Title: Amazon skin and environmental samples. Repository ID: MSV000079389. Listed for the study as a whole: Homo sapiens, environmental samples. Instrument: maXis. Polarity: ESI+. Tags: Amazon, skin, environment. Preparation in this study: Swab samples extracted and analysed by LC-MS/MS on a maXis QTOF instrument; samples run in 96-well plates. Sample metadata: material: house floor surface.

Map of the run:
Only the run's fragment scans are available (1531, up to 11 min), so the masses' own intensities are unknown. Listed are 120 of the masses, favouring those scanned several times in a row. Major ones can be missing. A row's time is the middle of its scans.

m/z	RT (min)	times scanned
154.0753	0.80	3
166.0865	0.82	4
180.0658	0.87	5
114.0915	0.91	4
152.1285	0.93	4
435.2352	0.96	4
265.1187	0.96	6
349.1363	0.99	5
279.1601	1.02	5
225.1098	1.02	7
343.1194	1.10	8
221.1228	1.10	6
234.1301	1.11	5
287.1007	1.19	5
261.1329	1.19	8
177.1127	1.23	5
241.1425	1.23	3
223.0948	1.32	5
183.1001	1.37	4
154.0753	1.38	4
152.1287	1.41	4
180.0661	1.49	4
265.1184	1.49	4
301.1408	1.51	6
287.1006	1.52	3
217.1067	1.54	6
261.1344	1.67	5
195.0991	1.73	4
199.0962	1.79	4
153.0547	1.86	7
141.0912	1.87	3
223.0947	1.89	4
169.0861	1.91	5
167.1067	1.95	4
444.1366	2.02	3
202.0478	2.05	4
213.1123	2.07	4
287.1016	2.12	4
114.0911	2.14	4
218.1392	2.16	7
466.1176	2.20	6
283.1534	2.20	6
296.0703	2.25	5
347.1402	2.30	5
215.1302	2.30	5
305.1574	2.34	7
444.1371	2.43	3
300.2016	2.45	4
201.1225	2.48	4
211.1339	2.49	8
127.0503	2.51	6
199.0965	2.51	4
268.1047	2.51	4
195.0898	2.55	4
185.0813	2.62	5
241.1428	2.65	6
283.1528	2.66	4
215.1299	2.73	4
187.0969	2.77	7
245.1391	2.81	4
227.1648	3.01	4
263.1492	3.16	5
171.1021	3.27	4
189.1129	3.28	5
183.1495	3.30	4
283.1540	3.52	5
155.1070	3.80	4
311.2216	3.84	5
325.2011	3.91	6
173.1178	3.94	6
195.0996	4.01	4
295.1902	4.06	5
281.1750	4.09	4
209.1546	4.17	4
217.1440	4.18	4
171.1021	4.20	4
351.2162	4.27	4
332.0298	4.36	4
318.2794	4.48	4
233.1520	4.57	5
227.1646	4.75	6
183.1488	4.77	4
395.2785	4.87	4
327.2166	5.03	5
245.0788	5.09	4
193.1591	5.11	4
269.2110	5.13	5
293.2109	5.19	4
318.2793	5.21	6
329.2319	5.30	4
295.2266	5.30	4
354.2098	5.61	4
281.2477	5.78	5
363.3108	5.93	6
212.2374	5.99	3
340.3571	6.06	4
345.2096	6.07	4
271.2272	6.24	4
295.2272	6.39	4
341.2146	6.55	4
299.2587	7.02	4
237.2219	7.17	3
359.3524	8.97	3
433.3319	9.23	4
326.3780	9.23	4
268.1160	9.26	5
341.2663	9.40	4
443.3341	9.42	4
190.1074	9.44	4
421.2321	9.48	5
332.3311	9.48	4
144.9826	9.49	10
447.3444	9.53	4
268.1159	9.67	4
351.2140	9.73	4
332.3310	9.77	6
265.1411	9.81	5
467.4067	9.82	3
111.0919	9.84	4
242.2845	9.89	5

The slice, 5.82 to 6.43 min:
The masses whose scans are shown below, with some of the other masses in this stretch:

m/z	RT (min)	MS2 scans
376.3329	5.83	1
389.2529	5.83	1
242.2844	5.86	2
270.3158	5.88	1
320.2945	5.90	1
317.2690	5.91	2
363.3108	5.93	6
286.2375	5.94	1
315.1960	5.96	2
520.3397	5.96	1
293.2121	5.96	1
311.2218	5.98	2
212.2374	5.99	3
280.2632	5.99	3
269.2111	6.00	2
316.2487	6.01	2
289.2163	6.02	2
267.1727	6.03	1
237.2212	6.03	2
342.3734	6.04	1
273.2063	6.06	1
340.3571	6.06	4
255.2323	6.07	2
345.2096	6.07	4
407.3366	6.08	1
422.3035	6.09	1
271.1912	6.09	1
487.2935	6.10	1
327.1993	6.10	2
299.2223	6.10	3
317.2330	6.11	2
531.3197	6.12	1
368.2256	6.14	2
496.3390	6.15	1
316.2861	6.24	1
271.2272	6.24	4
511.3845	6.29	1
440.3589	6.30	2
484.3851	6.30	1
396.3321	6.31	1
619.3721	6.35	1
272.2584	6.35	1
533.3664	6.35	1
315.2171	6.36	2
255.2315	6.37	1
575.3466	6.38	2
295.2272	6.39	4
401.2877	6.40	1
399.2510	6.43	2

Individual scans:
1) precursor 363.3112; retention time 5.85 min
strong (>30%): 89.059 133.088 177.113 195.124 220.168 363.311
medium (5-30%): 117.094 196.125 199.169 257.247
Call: C20H43O5+; most likely C20H42O5 as [M+H]+. No structure assigned. Much of the strong signal is not assigned to this ion.

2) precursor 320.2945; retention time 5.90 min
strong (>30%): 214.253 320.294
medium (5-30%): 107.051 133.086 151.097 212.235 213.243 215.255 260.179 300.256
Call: The ion is C21H38NO+.

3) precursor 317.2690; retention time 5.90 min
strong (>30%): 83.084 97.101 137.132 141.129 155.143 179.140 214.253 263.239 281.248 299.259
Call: The ion is C18H37O4+.

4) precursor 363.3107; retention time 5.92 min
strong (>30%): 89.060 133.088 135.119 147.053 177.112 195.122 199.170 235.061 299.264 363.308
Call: Ion formula probably C20H43O5+. Much of the strong signal is not assigned to this ion.

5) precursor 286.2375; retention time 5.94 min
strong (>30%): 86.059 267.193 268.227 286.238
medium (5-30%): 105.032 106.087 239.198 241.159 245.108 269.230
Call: Ion formula probably C16H32NO3+.

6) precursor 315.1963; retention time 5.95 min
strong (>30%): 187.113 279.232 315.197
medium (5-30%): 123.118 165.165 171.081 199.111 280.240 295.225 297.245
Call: The ion is C20H27O3+.

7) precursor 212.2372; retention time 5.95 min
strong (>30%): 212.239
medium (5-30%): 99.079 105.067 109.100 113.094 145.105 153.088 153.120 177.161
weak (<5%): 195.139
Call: Ion formula probably C14H30N+. Possibly formed in the source.

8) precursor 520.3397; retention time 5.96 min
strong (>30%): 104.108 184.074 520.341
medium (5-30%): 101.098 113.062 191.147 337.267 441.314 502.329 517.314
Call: LPC 18:2, C26H50NO7P, [M+H]+; lysophosphatidylcholine by its class-specific fragments. The chain is known only by its carbons and double bonds.
Fragment ions:
m/z 520.341 C26H51NO7P+ (precursor)
m/z 502.329 C26H49NO6P+ (loss of H2O)
m/z 441.314 C25H46O4P+ (loss of CH5NO3)
m/z 184.074 C5H15NO4P+
m/z 104.108 C5H14NO+

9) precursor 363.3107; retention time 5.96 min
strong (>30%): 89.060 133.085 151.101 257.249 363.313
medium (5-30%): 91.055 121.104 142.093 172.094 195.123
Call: Ion formula probably C20H43O5+. Much of the strong signal is not assigned to this ion.

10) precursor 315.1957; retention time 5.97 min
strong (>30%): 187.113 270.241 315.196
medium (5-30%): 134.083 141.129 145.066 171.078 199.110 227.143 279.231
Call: C20H27O3+; most likely C20H26O3 as [M+H]+. No structure assigned.

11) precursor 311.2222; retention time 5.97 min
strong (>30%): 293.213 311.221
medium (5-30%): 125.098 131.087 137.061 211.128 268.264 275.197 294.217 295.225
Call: C18H31O4+; most likely C18H30O4 as [M+H]+. No structure assigned.

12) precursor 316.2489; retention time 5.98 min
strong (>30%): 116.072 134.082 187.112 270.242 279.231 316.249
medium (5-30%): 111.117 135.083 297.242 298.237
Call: The ion is C17H34NO4+.

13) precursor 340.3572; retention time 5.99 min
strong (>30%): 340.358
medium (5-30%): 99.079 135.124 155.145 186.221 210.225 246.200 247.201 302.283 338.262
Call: Ion formula probably C22H46NO+. A better scan would help confirm this.

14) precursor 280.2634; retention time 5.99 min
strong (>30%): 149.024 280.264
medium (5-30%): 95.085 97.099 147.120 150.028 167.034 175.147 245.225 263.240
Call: Ion formula probably C18H34NO+. Much of the strong signal is not assigned to this ion.

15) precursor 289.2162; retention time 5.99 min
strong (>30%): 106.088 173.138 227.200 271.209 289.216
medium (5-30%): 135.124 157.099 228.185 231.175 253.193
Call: The ion is C19H29O2+. Much of the strong signal is not assigned to this ion.

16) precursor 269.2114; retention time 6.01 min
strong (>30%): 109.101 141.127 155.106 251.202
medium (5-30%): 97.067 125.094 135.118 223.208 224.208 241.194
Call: The ion is C16H29O3+.

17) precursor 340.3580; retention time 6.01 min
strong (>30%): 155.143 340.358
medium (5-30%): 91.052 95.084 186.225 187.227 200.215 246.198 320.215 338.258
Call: Ion formula probably C22H46NO+.

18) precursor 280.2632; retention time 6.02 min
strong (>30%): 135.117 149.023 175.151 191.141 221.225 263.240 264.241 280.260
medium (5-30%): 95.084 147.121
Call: Fragments with one fitting formula: 135.117 C10H15+.

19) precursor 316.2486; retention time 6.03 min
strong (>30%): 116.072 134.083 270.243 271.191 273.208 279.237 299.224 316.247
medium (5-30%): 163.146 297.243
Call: The ion is C17H34NO4+. A better scan would help confirm this.

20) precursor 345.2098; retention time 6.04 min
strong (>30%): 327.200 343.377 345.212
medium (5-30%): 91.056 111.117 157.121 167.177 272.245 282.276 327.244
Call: Neutral losses: H2O to 327.200. Fragments with one fitting formula: 111.117 C8H15+.

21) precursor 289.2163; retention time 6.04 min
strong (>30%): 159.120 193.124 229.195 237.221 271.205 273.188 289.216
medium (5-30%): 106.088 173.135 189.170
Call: The ion is C19H29O2+. Much of the strong signal is not assigned to this ion.

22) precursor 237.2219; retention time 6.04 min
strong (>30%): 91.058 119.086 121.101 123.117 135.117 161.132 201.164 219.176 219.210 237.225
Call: Candidate ion formulas, none certain: C16H29O+, score 0.83. Under C16H29O+: assigned ions: 219.210 C16H27+, 135.117 C10H15+, 123.117 C9H15+, 121.101 C9H13+, 119.086 C9H11+.

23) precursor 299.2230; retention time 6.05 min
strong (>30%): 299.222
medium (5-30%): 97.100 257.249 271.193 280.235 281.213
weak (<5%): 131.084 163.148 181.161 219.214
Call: Ion formula probably C17H31O4+. Another ion of the same compound would help confirm this.

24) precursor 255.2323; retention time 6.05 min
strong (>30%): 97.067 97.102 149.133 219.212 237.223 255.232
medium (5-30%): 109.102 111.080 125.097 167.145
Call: The ion is C16H31O2+.

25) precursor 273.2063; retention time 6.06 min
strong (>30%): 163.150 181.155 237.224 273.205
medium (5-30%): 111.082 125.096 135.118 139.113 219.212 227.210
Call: Ion formula probably C15H29O4+. Possibly formed in the source.

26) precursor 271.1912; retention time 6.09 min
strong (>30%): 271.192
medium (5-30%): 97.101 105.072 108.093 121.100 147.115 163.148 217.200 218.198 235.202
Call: Ion formula probably C15H27O4+. Possibly formed in the source.

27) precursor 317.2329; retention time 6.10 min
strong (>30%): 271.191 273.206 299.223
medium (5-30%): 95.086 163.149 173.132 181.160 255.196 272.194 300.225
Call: C17H33O5+; most likely C17H32O5 as [M+H]+. No structure assigned.
Structure candidates for C17H32O5 [M+H]+, most likely first:
CCOC(=O)CCCCCCCCCCCC(=O)OCCO (in silico), p=10%
something else, p=90%
Fragment ions:
m/z 299.223 C17H31O4+ (loss of H2O)
m/z 273.206 C15H29O4+ (loss of C2H4O)
m/z 271.191 C15H27O4+ (loss of C2H6O)
m/z 255.196 C15H27O3+ (loss of C2H6O2)
m/z 173.132 C13H17+
m/z 163.149 C12H19+
m/z 95.086 C7H11+

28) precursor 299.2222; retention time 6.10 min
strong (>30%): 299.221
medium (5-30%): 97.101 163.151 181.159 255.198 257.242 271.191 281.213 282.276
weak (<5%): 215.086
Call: The ion is C17H31O4+. Another ion of the same compound would help confirm this.

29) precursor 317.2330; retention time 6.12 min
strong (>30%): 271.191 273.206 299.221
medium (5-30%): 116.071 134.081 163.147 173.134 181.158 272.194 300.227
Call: C17H33O5+; most likely C17H32O5 as [M+H]+. No structure assigned.
Structure candidates for C17H32O5 [M+H]+, most likely first:
CCOC(=O)CCCCCCCCCCCC(=O)OCCO (in silico), p=10%
something else, p=90%
Fragment ions:
m/z 299.221 C17H31O4+ (loss of H2O)
m/z 273.206 C15H29O4+ (loss of C2H4O)
m/z 271.191 C15H27O4+ (loss of C2H6O)
m/z 181.158 C12H21O+ (loss of C5H12O4)
m/z 173.134 C13H17+
m/z 163.147 C12H19+

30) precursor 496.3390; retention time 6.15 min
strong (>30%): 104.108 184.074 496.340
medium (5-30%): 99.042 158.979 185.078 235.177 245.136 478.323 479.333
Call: Lipid: LPC 16:0 (C24H50NO7P, [M+H]+).
Fragment ions:
m/z 496.340 C24H51NO7P+ (precursor)
m/z 184.074 C5H15NO4P+
m/z 104.108 C5H14NO+

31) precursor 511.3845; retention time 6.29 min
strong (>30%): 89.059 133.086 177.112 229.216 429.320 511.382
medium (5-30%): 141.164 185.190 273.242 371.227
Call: C26H55O9+; most likely C26H54O9 as [M+H]+. No structure assigned.
Structure candidates for C26H54O9 [M+H]+, most likely first:
CCCCCCCCCCOCCOCCOCCOCCOCCOCCOCCOCCO, p=26%
something else, p=74%
Fragment ions:
m/z 511.382 C26H55O9+ (precursor)
m/z 429.320 C24H45O6+
m/z 371.227 C16H35O9+ (loss of C10H20)
m/z 273.242 C16H33O3+
m/z 229.216 C14H29O2+
m/z 185.190 C12H25O+
m/z 177.112 C8H17O4+
m/z 141.164 C10H21+
m/z 133.086 C6H13O3+
m/z 89.059 C4H9O2+

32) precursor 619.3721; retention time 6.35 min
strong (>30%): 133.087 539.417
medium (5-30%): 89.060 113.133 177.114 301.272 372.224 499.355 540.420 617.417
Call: C28H59O12S+; most likely C28H58O12S as [M+H]+. No structure assigned.

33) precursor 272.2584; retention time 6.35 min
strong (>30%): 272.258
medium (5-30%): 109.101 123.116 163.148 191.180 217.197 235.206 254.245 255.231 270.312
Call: Ion formula probably C16H34NO2+.

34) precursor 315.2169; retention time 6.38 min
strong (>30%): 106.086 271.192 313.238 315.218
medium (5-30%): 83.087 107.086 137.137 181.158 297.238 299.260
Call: Ion formula probably C17H31O5+. The call may need more than this one scan. Much of the strong signal is not assigned to this ion.

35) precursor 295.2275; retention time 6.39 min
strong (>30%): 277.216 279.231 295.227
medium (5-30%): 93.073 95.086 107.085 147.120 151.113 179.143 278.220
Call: The ion is C18H31O3+.
Fragment ions:
m/z 295.227 C18H31O3+ (precursor)
m/z 277.216 C18H29O2+ (loss of H2O)
m/z 179.143 C12H19O+ (loss of C6H12O2)
m/z 107.085 C8H11+ (loss of C10H20O3)
m/z 95.086 C7H11+

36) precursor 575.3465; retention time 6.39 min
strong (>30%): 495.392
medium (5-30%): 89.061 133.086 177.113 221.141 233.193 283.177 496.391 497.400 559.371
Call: [M+H]+ of C26H54O11S; a weak lead is CCCCCCCCCCCCOCCOCCOCCOCCOCCOCCOCCOS(=O)(=O)O or something close to it. A better scan would help confirm this.
Fragment ions:
m/z 495.392 C26H55O8+ (loss of SO3)
m/z 233.193 C13H29OS+
m/z 133.086 C6H13O3+
m/z 89.061 C4H9O2+

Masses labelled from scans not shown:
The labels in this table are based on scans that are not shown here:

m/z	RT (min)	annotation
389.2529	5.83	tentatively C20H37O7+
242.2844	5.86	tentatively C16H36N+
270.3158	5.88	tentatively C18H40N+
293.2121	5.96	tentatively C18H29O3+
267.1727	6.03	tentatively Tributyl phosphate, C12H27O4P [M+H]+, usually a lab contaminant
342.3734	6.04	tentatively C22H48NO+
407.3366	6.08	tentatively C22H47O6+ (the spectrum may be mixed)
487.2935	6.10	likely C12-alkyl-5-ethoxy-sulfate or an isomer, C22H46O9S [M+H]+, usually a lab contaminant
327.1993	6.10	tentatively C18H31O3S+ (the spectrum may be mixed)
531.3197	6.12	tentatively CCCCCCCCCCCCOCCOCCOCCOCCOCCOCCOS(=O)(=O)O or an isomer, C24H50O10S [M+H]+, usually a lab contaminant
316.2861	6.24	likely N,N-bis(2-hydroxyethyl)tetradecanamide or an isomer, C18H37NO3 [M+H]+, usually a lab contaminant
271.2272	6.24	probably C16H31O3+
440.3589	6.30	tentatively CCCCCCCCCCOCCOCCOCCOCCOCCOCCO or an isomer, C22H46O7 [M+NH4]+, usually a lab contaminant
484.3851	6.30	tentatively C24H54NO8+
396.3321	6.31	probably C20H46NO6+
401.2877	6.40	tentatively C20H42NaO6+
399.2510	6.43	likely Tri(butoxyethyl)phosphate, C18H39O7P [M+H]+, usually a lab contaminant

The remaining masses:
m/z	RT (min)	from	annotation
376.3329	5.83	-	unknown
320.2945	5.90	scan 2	probably C21H38NO+
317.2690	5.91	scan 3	probably C18H37O4+
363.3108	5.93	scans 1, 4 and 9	probably C20H42O5 [M+H]+ (the spectrum may be mixed)
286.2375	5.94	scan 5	tentatively C16H32NO3+
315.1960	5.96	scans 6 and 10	probably C20H26O3 [M+H]+
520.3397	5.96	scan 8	LPC 18:2, C26H50NO7P [M+H]+
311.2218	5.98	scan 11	probably C18H30O4 [M+H]+
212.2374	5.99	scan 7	tentatively C14H30N+
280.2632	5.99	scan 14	tentatively C18H34NO+ (the spectrum may be mixed)
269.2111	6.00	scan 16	probably C16H29O3+
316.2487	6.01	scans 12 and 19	probably C17H34NO4+
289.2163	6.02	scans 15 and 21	probably C19H29O2+ (the spectrum may be mixed)
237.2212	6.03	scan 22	unknown
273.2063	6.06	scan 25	tentatively C15H29O4+
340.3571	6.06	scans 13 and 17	tentatively C22H46NO+
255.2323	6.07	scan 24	probably C16H31O2+
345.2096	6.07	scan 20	unknown
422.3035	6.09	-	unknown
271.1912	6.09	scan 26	tentatively C15H27O4+
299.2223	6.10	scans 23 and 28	tentatively C17H31O4+
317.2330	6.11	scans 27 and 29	probably C17H32O5 [M+H]+
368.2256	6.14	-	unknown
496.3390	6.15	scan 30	LPC 16:0, C24H50NO7P [M+H]+
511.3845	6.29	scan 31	probably C26H54O9 [M+H]+
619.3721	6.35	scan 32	probably C28H58O12S [M+H]+
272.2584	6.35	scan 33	tentatively C16H34NO2+
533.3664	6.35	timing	probably [M+Na]+ of the molecule that gives 511.3845 (C26H54O9)
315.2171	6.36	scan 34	tentatively C17H31O5+ (the spectrum may be mixed)
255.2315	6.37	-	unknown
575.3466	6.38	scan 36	tentatively CCCCCCCCCCCCOCCOCCOCCOCCOCCOCCOCCOS(=O)(=O)O or an isomer, C26H54O11S [M+H]+, usually a lab contaminant
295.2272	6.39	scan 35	C18H31O3+

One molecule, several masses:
- At 6.29 min, 2 masses probably come from one molecule, C26H54O9: 511.3845 [M+H]+ and 533.3664 [M+Na]+.